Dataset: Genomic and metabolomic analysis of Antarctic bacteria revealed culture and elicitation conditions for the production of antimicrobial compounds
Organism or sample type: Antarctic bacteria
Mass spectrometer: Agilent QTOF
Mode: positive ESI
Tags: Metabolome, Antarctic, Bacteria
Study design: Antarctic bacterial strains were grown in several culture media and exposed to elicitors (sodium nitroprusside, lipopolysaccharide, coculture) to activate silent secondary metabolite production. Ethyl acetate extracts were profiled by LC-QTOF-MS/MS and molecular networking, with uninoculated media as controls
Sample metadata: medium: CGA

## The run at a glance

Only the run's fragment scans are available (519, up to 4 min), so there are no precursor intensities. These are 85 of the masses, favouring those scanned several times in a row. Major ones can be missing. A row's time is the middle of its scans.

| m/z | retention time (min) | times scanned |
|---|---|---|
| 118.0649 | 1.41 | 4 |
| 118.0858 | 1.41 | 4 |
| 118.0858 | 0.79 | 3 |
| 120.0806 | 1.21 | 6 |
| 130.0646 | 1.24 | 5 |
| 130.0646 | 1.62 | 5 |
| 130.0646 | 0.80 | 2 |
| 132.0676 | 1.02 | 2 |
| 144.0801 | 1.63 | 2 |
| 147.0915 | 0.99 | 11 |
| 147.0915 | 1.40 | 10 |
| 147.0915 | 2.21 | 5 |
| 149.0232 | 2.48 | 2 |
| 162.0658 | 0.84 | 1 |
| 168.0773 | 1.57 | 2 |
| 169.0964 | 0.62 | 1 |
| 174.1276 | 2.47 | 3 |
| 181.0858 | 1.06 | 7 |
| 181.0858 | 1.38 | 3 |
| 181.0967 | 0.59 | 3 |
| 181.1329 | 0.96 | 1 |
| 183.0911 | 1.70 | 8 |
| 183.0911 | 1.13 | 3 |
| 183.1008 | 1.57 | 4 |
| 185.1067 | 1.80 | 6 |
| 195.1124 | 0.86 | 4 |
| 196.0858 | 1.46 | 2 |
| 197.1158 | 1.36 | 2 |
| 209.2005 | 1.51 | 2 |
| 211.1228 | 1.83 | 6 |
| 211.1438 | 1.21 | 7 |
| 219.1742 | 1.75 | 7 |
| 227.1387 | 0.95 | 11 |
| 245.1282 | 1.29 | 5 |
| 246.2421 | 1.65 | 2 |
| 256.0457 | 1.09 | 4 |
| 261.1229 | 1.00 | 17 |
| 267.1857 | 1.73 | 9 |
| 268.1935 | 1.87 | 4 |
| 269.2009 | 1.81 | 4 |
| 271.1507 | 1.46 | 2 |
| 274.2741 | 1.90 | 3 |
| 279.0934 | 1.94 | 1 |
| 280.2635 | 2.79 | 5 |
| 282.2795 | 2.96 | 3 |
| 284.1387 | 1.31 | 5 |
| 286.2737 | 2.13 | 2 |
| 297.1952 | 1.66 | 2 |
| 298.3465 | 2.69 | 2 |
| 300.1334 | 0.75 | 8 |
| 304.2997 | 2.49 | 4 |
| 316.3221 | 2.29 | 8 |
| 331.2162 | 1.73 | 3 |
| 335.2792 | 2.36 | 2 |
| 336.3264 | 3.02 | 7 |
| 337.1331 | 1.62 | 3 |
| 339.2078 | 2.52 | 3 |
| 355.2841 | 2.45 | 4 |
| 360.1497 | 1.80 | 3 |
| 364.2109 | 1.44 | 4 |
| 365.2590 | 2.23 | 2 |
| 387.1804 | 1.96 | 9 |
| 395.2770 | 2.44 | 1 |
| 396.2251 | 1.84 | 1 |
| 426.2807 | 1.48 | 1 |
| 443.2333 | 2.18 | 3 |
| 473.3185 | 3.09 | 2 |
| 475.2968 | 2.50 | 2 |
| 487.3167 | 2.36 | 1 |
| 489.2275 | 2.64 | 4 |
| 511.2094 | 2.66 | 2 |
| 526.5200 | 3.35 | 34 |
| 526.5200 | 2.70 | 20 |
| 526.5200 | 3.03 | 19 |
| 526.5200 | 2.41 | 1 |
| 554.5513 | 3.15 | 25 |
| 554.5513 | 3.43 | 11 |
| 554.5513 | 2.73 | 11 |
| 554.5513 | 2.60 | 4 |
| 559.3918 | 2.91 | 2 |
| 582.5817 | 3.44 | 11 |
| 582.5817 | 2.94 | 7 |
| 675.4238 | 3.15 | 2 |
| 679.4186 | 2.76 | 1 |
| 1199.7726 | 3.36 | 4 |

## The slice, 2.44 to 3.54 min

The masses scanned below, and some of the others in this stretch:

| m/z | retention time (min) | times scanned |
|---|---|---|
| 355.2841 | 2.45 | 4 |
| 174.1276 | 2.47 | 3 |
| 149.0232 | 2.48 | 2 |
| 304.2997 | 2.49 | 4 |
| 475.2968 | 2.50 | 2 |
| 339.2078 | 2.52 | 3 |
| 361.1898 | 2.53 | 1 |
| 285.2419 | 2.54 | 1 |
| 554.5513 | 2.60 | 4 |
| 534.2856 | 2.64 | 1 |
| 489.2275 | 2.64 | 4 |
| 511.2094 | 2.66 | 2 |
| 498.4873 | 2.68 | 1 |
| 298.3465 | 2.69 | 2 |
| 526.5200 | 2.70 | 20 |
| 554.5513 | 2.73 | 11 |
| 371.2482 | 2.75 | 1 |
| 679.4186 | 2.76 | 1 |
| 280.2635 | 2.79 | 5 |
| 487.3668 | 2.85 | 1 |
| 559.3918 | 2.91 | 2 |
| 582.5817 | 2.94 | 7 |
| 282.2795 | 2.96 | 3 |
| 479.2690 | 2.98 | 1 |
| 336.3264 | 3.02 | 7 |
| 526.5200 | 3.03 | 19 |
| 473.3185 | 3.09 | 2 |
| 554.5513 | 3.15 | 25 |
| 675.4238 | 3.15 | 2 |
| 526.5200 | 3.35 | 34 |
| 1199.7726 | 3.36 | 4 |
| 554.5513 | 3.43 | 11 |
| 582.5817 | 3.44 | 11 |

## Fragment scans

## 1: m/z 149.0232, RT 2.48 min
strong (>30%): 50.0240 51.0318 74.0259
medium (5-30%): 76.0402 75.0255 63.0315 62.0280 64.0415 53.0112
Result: Ion formula probably C8H5O3+. Some main peaks are unassigned, so the spectrum may be mixed.

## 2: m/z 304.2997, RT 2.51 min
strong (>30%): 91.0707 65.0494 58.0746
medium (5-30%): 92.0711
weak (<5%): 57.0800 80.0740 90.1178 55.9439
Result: Ion formula C21H38N+; adduct and structure open. Some main peaks are unassigned, so the spectrum may be mixed.

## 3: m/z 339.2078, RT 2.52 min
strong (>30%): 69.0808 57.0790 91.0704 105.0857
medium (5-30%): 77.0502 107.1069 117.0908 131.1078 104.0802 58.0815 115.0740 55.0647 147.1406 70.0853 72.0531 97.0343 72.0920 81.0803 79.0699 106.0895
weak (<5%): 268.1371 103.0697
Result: Ion formula probably C21H27N2O2+. A better scan would help confirm this. Some main peaks are unassigned, so the spectrum may be mixed.

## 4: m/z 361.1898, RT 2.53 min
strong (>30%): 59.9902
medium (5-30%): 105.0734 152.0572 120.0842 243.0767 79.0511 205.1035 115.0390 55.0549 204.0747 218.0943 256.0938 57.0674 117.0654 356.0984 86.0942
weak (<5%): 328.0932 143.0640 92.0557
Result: Ion formula probably C21H26N2NaO2+. Another ion of the same compound would help confirm this. Some main peaks are unassigned, so the spectrum may be mixed.

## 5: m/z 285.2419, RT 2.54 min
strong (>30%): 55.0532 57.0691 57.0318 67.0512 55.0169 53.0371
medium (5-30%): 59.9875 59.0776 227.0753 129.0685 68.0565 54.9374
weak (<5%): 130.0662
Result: Likely formula C17H32O3 ([M+H]+, ion C17H33O3+). Estimated probability 0.70.
Peaks:
53.0371: C4H5+
55.0169: C3H3O+
55.0532: C4H7+
57.0318: C3H5O+
57.0691: C4H9+

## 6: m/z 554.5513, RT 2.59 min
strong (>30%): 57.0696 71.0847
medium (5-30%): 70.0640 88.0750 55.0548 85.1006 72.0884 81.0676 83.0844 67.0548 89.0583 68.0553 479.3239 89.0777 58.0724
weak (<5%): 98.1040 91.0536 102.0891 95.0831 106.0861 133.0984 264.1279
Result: Ion formula probably C35H72NO3+. Estimated probability 0.88.
Peaks:
55.0548: C4H7+
57.0696: C4H9+
67.0548: C5H7+
71.0847: C5H11+
83.0844: C6H11+
85.1006: C6H13+
91.0536: C7H7+

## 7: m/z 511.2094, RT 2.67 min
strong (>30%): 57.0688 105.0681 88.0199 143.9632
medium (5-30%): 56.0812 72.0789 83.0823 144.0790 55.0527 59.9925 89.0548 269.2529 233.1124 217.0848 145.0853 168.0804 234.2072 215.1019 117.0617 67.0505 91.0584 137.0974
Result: Fragments with one fitting formula: 57.0688 C4H9+, 55.0527 C4H7+.

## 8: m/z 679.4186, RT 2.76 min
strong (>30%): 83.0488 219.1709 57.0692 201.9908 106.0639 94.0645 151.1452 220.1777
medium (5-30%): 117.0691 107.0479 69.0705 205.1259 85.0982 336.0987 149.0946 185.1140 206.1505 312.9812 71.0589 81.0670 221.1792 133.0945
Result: Fragments with one fitting formula: 71.0589 C3H7N2+, 69.0705 C5H9+, 57.0692 C4H9+.

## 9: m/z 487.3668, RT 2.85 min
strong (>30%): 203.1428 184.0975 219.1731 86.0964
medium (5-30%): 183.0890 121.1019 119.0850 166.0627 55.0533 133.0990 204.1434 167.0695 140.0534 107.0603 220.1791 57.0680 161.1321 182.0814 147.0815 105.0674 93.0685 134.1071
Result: Tentatively CC(C)CC(C)N(Cc1cc(C(C)(C)C)c(O)c(C(C)(C)C)c1)c1ccc(Nc2ccccc2)cc1 or a related isomer (C33H46N2O, [M+H]+). Estimated probability 0.51. Likely class: Benzene and substituted derivatives.
Candidates for C33H46N2O [M+H]+, with the chance of each:
CC(C)CC(C)N(Cc1cc(C(C)(C)C)c(O)c(C(C)(C)C)c1)c1ccc(Nc2ccccc2)cc1 (39%)
other (61%)
Peaks:
55.0533: C4H7+
57.0680: C4H9+
86.0964: C5H12N+
93.0685: C7H9+
107.0603: C6H7N2+
119.0850: C9H11+
121.1019: C9H13+
147.0815: C10H11O+
161.1321: C12H17+
203.1428: C14H19O+
219.1731: C15H23O+

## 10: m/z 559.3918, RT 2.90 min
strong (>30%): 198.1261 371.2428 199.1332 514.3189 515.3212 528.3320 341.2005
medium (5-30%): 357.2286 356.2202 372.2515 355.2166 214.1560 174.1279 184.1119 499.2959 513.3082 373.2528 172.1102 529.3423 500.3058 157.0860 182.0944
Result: Unknown.

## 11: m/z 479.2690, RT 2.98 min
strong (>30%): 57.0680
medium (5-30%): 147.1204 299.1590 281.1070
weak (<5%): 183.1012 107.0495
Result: Ion formula probably C28H41NaO3P+. Another ion of the same compound would help confirm this. Some main peaks are unassigned, so the spectrum may be mixed.

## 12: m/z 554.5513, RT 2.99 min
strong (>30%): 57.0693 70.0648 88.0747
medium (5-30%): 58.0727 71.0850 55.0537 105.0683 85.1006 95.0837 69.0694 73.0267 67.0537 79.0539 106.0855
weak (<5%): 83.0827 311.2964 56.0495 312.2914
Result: Ion formula probably C35H72NO3+. Estimated probability 0.88.
Peaks:
55.0537: C4H7+
57.0693: C4H9+
67.0537: C5H7+
69.0694: C5H9+
71.0850: C5H11+
73.0267: C3H5O2+
79.0539: C6H7+
85.1006: C6H13+
95.0837: C7H11+
105.0683: C8H9+
311.2964: C20H39O2+

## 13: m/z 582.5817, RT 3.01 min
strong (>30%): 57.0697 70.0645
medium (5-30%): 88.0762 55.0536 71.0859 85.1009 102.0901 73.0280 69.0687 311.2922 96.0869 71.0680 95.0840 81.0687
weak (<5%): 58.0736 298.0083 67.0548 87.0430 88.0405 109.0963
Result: Candidate ion formulas, none certain: C37H76NO3+, score 0.71. If right, neutral C37H75NO3, [M+H]+. Assuming C37H76NO3+: assigned product ions: 311.2922 C20H39O2+, 102.0901 C5H12NO+, 95.0840 C7H11+, 88.0762 C4H10NO+, 87.0430 C4H7O2+, 85.1009 C6H13+, 81.0687 C6H9+, 73.0280 C3H5O2+, 71.0859 C5H11+, 70.0645 C4H8N+, 69.0687 C5H9+, 67.0548 C5H7+, 57.0697 C4H9+, 55.0536 C4H7+.

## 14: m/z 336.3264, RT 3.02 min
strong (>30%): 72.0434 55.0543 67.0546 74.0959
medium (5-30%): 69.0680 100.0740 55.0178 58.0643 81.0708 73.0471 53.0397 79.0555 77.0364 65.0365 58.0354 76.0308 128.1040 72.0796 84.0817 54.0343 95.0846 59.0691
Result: Tentatively the lipid FA 22:2 amide (C22H41NO, [M+H]+). A better scan would help confirm this. Estimated probability 0.56.
Peaks:
53.0397: C4H5+
54.0343: C3H4N+
55.0178: C3H3O+
55.0543: C4H7+
58.0643: C3H8N+
67.0546: C5H7+
72.0434: C3H6NO+
72.0796: C4H10N+
74.0959: C4H12N+
79.0555: C6H7+
81.0708: C6H9+
84.0817: C5H10N+
95.0846: C7H11+
100.0740: C5H10NO+

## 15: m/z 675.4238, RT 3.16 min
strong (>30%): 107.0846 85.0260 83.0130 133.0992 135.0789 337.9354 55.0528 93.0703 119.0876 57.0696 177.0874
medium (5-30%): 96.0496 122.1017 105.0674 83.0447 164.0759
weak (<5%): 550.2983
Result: Fragments with one fitting formula: 93.0703 C7H9+, 83.0130 C4H3O2+, 57.0696 C4H9+, 55.0528 C4H7+.

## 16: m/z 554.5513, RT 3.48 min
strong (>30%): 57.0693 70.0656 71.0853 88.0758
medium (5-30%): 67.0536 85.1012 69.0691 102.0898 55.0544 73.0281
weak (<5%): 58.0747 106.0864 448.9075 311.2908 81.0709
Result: Ion formula probably C35H72NO3+. Estimated probability 0.88.
Peaks:
55.0544: C4H7+
57.0693: C4H9+
67.0536: C5H7+
69.0691: C5H9+
71.0853: C5H11+
73.0281: C3H5O2+
85.1012: C6H13+

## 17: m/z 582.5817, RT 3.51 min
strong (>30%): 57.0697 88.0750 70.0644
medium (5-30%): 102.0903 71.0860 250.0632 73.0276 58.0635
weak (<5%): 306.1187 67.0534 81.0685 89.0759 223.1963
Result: Candidate ion formulas, none certain: C37H76NO3+, score 0.75. If right, neutral C37H75NO3, [M+H]+. Assuming C37H76NO3+: peaks explained: 102.0903 C5H12NO+, 88.0750 C4H10NO+, 81.0685 C6H9+, 73.0276 C3H5O2+, 71.0860 C5H11+, 70.0644 C4H8N+, 67.0534 C5H7+, 58.0635 C3H8N+, 57.0697 C4H9+.

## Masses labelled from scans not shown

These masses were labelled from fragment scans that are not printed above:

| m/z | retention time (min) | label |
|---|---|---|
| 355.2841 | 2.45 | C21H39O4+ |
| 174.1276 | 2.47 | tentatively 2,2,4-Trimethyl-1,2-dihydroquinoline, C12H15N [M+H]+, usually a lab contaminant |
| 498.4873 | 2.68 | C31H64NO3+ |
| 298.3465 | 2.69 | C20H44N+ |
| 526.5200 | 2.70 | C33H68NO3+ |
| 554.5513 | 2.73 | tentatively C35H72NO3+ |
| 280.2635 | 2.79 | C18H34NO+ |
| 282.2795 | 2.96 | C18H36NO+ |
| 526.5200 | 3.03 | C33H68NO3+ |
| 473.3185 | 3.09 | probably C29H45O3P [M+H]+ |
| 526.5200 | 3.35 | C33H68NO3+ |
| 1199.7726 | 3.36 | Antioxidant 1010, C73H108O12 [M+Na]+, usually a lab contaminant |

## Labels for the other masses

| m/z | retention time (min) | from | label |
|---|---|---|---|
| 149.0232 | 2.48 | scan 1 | tentatively C8H5O3+ (the spectrum may be mixed) |
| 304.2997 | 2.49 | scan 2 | probably C21H38N+ (the spectrum may be mixed) |
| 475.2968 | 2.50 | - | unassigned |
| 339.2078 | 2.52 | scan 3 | tentatively C21H27N2O2+ (the spectrum may be mixed) |
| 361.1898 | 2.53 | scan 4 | tentatively C21H26N2NaO2+ (the spectrum may be mixed) |
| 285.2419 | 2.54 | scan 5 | probably C17H32O3 [M+H]+ |
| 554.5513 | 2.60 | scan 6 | tentatively C35H72NO3+ |
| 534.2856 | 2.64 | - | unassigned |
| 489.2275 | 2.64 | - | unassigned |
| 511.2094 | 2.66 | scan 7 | unassigned |
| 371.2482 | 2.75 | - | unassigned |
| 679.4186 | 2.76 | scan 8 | unassigned |
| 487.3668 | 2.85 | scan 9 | tentatively CC(C)CC(C)N(Cc1cc(C(C)(C)C)c(O)c(C(C)(C)C)c1)c1ccc(Nc2ccccc2)cc1 or an isomer, C33H46N2O [M+H]+ |
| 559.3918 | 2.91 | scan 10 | unassigned |
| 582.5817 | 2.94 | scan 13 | unassigned |
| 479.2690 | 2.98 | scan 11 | tentatively C28H41NaO3P+ (the spectrum may be mixed) |
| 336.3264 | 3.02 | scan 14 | tentatively FA 22:2 amide, C22H41NO [M+H]+, usually a lab contaminant |
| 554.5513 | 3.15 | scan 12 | tentatively C35H72NO3+ |
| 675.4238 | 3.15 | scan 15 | unassigned |
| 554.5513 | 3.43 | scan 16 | tentatively C35H72NO3+ |
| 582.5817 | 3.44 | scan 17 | unassigned |